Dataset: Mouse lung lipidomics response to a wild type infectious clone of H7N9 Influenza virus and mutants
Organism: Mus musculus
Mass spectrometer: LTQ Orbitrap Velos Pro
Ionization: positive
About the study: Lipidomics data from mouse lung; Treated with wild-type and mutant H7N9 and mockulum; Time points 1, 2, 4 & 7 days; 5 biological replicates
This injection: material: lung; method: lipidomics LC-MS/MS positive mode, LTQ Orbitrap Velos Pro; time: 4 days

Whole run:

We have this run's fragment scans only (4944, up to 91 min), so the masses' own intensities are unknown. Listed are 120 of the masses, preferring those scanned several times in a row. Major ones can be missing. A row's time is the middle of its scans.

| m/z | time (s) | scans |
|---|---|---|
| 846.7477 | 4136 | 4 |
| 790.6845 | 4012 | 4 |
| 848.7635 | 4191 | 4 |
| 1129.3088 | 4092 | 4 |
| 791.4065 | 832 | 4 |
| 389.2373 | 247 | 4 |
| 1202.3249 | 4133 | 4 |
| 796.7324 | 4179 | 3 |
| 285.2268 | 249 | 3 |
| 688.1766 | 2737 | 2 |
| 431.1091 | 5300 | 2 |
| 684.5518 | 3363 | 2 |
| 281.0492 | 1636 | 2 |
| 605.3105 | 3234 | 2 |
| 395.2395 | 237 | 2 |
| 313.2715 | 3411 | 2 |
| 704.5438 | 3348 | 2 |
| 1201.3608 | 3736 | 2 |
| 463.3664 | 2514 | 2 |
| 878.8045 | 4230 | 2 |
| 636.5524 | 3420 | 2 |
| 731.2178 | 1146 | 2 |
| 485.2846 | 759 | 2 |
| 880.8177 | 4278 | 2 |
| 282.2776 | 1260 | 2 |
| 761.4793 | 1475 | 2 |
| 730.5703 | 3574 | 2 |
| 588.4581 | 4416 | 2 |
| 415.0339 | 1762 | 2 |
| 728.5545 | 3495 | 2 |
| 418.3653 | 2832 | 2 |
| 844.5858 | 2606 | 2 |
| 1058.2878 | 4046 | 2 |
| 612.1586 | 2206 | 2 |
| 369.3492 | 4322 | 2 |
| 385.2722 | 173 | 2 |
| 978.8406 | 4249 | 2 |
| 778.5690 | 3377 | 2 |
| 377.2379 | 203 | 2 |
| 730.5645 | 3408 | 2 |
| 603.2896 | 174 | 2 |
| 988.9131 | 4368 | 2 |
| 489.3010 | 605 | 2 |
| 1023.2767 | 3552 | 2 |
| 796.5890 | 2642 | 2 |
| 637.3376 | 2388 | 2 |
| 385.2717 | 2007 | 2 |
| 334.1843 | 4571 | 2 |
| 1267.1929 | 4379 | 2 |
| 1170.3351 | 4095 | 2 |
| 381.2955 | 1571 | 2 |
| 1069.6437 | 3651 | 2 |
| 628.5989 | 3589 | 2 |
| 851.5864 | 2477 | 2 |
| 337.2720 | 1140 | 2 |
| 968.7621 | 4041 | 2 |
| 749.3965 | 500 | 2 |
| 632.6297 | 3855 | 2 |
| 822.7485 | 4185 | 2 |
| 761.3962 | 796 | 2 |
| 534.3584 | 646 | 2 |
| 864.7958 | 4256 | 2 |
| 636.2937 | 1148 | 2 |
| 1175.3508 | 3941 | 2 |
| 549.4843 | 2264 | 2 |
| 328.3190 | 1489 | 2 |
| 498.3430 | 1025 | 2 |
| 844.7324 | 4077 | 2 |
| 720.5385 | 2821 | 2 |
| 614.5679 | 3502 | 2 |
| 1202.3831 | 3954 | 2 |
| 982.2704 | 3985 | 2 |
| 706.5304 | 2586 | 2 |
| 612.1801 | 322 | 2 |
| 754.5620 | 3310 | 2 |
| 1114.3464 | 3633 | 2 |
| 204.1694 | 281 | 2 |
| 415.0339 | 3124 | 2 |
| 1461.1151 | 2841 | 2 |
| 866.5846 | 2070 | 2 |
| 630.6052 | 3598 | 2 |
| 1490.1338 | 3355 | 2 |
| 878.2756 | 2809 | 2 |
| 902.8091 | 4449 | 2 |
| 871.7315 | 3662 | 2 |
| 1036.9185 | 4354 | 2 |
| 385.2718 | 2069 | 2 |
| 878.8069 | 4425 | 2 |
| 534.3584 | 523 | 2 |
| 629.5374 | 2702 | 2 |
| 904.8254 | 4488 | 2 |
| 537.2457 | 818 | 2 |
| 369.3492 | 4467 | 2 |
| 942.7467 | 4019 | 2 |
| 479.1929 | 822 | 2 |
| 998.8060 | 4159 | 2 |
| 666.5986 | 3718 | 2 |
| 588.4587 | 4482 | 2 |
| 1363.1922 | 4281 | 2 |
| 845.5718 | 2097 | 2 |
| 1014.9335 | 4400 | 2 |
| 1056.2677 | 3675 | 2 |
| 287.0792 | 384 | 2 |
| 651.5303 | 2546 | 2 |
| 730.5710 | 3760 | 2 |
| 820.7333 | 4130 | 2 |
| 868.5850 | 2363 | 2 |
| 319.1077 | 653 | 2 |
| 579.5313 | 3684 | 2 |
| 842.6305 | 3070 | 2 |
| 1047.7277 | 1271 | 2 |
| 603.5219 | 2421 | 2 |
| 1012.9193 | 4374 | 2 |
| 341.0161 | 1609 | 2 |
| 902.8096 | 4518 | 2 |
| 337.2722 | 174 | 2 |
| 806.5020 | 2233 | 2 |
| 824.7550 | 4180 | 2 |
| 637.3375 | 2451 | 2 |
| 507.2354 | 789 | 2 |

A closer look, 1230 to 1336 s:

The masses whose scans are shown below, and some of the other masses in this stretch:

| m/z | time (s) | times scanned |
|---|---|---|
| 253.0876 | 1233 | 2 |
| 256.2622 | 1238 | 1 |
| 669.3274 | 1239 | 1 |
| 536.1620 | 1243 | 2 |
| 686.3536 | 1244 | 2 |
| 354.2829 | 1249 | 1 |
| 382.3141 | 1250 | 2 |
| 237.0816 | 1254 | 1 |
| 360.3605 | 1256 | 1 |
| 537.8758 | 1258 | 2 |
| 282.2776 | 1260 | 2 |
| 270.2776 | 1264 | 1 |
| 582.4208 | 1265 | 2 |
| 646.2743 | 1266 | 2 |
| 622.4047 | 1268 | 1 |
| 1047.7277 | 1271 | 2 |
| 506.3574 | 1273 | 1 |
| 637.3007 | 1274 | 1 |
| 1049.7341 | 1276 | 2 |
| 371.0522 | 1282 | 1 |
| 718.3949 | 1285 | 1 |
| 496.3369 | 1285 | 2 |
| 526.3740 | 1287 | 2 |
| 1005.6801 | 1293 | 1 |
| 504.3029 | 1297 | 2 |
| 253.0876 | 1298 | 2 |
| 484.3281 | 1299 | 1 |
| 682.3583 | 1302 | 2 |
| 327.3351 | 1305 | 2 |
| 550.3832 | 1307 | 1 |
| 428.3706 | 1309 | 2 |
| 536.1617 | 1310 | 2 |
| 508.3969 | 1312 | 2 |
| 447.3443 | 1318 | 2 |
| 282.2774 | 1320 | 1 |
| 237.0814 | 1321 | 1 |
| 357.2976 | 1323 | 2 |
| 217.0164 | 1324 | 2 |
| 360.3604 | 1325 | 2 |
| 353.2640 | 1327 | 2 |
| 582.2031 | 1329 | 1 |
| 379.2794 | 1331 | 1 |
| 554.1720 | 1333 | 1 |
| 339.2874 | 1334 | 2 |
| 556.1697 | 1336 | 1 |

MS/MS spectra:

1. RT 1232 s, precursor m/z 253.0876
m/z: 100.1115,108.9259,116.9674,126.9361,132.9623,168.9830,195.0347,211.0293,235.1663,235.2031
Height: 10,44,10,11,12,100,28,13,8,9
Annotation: Unknown.

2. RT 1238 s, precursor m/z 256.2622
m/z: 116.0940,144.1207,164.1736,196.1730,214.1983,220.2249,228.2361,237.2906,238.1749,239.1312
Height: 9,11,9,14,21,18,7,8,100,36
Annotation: Tentative composition C16H34NO+. A better scan would help confirm this. Some main peaks are unassigned, so the spectrum may be mixed.

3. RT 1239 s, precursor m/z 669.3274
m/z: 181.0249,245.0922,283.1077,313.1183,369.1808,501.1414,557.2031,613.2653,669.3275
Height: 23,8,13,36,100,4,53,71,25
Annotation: Losses from the precursor: C4H8 to 613.2653. Ranked ion formulas (unconfirmed): C34H55O9P2+ 0.21.

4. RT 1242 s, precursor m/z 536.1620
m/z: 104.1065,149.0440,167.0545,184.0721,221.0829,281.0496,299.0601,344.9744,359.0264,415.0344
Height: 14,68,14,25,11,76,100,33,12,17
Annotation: Low-mass fragments fit 149.0440 C5H9O5+, 104.1065 C5H14NO+.

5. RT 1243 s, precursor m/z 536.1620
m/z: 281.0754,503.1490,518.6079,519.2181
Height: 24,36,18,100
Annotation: Likely siloxane background ion. A better scan would help confirm this.

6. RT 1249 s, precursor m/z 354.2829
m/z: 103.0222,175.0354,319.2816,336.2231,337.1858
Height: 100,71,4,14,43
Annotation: Likely siloxane background ion. A better scan would help confirm this.

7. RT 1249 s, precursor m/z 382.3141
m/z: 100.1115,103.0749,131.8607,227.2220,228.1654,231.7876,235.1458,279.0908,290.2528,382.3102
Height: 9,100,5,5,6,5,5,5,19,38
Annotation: Low-mass fragments fit 103.0749 C5H11O2+, 100.1115 C6H14N+.

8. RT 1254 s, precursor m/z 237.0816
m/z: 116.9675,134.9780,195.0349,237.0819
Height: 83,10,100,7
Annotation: Likely inorganic or metal-containing ion.

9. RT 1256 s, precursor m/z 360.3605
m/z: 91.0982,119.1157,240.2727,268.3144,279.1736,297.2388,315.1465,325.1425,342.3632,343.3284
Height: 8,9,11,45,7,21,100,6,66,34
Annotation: Tentative composition C25H46N+. A better scan would help confirm this.

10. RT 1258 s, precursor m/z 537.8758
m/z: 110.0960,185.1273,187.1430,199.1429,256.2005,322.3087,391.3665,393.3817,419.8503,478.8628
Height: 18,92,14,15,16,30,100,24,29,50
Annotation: Low-mass fragments fit 110.0960 C7H12N+.

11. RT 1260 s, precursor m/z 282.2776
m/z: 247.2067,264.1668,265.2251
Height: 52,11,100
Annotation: Tentative composition C18H36NO+. Some main peaks are unassigned, so the spectrum may be mixed.

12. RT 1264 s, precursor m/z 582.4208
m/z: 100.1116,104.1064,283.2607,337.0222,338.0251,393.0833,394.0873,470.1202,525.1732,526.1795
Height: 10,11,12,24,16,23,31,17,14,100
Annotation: Low-mass fragments fit 104.1064 C5H14NO+, 100.1116 C6H14N+.

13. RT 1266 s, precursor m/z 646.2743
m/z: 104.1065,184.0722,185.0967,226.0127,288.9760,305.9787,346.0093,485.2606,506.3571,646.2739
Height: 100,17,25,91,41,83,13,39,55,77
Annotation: Low-mass fragments fit 104.1065 C5H14NO+. Ranked ion formulas (unconfirmed): C28H50NNaO10PS+ 0.15.

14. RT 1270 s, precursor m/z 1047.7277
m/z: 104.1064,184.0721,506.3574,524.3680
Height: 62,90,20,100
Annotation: The ion is C52H109N2O14P2+.
Peaks: 104.1064: C5H14NO+ | 184.0721: C5H15NO4P+ | 506.3574: C26H53NO6P+

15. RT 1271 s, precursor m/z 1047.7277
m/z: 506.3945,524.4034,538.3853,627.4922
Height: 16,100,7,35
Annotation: The ion is C52H109N2O14P2+. A better scan would help confirm this. Some main peaks are unassigned, so the spectrum may be mixed.

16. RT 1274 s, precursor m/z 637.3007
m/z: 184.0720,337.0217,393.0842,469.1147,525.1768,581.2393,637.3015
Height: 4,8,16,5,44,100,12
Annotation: [M+H]+ of C33H50O8P2; best candidate, uncertain: CC(C)(C)c1ccc(OP2(=O)OCC3(CO2)COP(=O)(Oc2ccc(C(C)(C)C)cc2C(C)(C)C)OC3)c(C(C)(C)C)c1. A better scan would help confirm this.
Peaks: 337.0217: C11H15O8P2+ | 393.0842: C15H23O8P2+ | 469.1147: C21H27O8P2+ (C12H24 lost) | 525.1768: C25H35O8P2+ (C8H16 lost) | 581.2393: C29H43O8P2+ (C4H8 lost) | 637.3015: C33H51O8P2+ (precursor)
Ranked candidates for C33H50O8P2 [M+H]+: CC(C)(C)c1ccc(OP2(=O)OCC3(CO2)COP(=O)(Oc2ccc(C(C)(C)C)cc2C(C)(C)C)OC3)c(C(C)(C)C)c1 0.58 | something else 0.42

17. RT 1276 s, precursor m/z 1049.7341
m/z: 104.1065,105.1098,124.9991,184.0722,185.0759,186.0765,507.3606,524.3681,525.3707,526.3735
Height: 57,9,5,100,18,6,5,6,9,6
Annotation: Tentative composition C52H109N2O14P2+. The selected precursor is its M+2 isotope peak.

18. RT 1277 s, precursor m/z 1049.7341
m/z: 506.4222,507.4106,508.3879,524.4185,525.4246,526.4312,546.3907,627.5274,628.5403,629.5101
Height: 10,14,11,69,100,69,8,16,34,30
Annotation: The ion is C52H109N2O14P2+. The selected precursor is its M+2 isotope peak.

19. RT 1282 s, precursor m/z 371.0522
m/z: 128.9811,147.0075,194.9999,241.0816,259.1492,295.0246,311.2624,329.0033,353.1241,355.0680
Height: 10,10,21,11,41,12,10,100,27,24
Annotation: Likely metal adduct ion. A better scan would help confirm this.

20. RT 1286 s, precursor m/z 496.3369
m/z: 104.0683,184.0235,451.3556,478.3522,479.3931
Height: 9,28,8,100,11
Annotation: Tentative composition C24H51NO7P+. Some main peaks are unassigned, so the spectrum may be mixed.

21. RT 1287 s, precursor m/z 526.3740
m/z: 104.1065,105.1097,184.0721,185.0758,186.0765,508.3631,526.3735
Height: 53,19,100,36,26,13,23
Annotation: Losses from the precursor: H2O to 508.3631. Low-mass fragments fit 104.1065 C5H14NO+.

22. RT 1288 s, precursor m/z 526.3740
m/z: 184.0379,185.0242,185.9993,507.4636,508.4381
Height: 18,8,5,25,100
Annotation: Tentative composition C26H55NO7P+. The selected precursor is its M+2 isotope peak.

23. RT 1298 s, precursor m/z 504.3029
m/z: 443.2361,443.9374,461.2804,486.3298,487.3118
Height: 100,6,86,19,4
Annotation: The ion is C23H48NNaO7P+. A better scan would help confirm this. Some main peaks are unassigned, so the spectrum may be mixed.

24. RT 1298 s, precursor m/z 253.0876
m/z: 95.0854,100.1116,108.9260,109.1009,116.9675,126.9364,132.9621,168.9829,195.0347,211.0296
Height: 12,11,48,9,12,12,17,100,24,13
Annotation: Low-mass fragments fit 109.1009 C8H13+, 95.0854 C7H11+.

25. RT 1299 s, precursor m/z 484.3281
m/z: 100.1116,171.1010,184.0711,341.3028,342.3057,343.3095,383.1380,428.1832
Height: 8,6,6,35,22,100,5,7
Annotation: Losses from the precursor: C2H8NO4P to 343.3095. Low-mass fragments fit 171.1010 C9H15O3+, 100.1116 C6H14N+.

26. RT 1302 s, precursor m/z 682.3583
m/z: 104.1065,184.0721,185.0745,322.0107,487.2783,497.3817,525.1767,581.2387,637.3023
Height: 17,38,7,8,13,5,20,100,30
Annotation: Losses from the precursor: C2H7N to 637.3023. Low-mass fragments fit 104.1065 C5H14NO+.

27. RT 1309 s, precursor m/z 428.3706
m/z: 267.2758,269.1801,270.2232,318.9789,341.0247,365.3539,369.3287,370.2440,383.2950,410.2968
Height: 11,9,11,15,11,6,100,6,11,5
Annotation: Tentative composition C25H50NO4+. Some main peaks are unassigned, so the spectrum may be mixed.

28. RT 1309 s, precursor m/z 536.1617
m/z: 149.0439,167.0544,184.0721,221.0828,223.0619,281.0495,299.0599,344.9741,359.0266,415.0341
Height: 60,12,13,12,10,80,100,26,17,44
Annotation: Low-mass fragments fit 149.0439 C5H9O5+.

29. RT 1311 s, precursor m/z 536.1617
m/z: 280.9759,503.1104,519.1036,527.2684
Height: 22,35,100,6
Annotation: Likely siloxane background ion. A better scan would help confirm this.

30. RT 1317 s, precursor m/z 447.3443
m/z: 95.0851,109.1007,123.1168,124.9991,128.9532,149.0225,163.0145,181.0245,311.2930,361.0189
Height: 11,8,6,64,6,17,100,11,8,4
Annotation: Low-mass fragments fit 123.1168 C9H15+, 109.1007 C8H13+, 95.0851 C7H11+.

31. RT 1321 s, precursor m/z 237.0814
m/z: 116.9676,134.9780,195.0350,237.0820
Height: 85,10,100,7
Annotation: Likely inorganic or metal-containing ion.

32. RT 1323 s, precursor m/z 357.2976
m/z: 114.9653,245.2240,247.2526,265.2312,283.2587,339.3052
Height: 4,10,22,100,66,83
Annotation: Tentative composition C21H41O4+. Some main peaks are unassigned, so the spectrum may be mixed.

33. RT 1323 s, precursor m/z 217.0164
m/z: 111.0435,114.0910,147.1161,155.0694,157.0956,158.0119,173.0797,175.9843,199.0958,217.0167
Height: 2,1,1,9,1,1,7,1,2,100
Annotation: Low-mass fragments fit 111.0435 C6H7O2+.

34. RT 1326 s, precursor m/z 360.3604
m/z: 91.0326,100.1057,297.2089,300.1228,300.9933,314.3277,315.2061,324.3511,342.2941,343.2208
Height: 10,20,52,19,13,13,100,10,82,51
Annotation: The ion is C25H46N+. A better scan would help confirm this.

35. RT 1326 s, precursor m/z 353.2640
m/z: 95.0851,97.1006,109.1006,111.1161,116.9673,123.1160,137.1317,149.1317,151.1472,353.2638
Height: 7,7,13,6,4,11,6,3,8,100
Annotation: Low-mass fragments fit 151.1472 C11H19+, 149.1317 C11H17+, 137.1317 C10H17+, 123.1160 C9H15+, 111.1161 C8H15+, 109.1006 C8H13+, 97.1006 C7H13+, 95.0851 C7H11+. Ranked ion formulas (unconfirmed): C19H38NaO4+ 0.13.

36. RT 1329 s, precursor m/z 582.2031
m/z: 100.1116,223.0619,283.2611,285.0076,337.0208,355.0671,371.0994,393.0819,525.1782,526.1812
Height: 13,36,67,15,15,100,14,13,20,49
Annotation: Likely siloxane background ion.

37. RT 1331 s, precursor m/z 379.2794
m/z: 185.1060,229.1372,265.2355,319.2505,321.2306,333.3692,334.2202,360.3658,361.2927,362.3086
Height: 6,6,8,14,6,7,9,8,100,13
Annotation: The ion is C21H40NaO4+. Another ion of the same compound would help confirm this. Some main peaks are unassigned, so the spectrum may be mixed.

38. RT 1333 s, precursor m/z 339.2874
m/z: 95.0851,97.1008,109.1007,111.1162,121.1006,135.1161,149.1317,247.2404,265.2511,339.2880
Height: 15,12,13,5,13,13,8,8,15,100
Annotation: Ion C21H39O3+, likely [M+H-H2O]+ of C21H40O4; structure open.
Peaks: 95.0851: C7H11+ | 97.1008: C7H13+ | 109.1007: C8H13+ | 111.1162: C8H15+ | 121.1006: C9H13+ | 135.1161: C10H15+ | 149.1317: C11H17+ (C10H22O3 lost) | 247.2404: C18H31+ (C3H8O3 lost) | 265.2511: C18H33O+ (C3H6O2 lost) | 339.2880: C21H39O3+ (precursor)

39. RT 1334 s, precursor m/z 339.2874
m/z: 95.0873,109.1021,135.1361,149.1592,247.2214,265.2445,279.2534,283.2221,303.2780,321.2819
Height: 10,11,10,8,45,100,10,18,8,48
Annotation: The ion is C21H39O3+. A better scan would help confirm this. Some main peaks are unassigned, so the spectrum may be mixed.

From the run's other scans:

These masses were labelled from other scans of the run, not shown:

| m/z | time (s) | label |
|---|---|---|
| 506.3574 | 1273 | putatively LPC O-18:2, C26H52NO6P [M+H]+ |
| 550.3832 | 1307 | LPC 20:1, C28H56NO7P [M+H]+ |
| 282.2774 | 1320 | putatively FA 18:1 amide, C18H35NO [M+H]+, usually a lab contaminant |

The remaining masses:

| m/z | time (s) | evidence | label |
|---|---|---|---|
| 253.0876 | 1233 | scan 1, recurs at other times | unknown (perhaps background, or a peak's tail) |
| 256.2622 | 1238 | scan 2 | tentatively C16H34NO+ (the spectrum may be mixed) |
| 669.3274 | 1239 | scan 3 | unknown |
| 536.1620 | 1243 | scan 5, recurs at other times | probably a siloxane background ion (perhaps background, or a peak's tail) |
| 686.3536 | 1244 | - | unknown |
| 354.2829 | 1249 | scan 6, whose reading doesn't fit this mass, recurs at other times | unknown (perhaps background, or a peak's tail) |
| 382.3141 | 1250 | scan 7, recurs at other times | unknown (perhaps background, or a peak's tail) |
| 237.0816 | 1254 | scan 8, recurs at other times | probably an inorganic or metal-containing ion (perhaps background, or a peak's tail) |
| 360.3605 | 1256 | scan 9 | tentatively C25H46N+ |
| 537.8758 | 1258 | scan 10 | unknown |
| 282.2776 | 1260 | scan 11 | tentatively C18H36NO+ (the spectrum may be mixed) |
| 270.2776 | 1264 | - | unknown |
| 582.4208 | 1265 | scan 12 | unknown |
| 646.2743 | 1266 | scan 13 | unknown |
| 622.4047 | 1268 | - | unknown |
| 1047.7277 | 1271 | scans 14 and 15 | C52H109N2O14P2+ |
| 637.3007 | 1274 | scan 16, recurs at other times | tentatively CC(C)(C)c1ccc(OP2(=O)OCC3(CO2)COP(=O)(Oc2ccc(C(C)(C)C)cc2C(C)(C)C)OC3)c(C(C)(C)C)c1, C33H50O8P2 [M+H]+, usually a lab contaminant (perhaps background, or a peak's tail) |
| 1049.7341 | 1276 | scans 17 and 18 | perhaps an isotope peak of C52H109N2O14P2+ |
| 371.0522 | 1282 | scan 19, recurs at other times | probably a metal adduct ion (perhaps background, or a peak's tail) |
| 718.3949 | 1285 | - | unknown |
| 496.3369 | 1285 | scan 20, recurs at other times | tentatively C24H51NO7P+ (the spectrum may be mixed) (perhaps background, or a peak's tail) |
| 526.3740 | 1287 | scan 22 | perhaps an isotope peak of C26H55NO7P+ |
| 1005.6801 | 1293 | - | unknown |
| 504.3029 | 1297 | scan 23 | probably C23H48NNaO7P+ (the spectrum may be mixed) |
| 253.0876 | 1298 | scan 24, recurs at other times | unknown (perhaps background, or a peak's tail) |
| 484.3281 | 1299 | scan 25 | unknown |
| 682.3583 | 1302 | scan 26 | unknown |
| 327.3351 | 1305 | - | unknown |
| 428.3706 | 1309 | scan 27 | tentatively C25H50NO4+ (the spectrum may be mixed) |
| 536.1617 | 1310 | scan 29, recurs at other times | probably a siloxane background ion (perhaps background, or a peak's tail) |
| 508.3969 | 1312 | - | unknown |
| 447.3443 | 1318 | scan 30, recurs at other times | unknown (perhaps background, or a peak's tail) |
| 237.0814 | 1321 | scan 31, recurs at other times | probably an inorganic or metal-containing ion (perhaps background, or a peak's tail) |
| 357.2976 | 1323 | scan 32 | tentatively C21H41O4+ (the spectrum may be mixed) |
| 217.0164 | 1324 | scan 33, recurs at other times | unknown (perhaps background, or a peak's tail) |
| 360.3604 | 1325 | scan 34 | probably C25H46N+ |
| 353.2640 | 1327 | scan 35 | unknown |
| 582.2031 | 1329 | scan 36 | probably a siloxane background ion |
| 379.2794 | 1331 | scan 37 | probably C21H40NaO4+ (the spectrum may be mixed) |
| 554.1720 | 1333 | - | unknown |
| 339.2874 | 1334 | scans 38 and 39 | probably C21H40O4 [M+H-H2O]+ |
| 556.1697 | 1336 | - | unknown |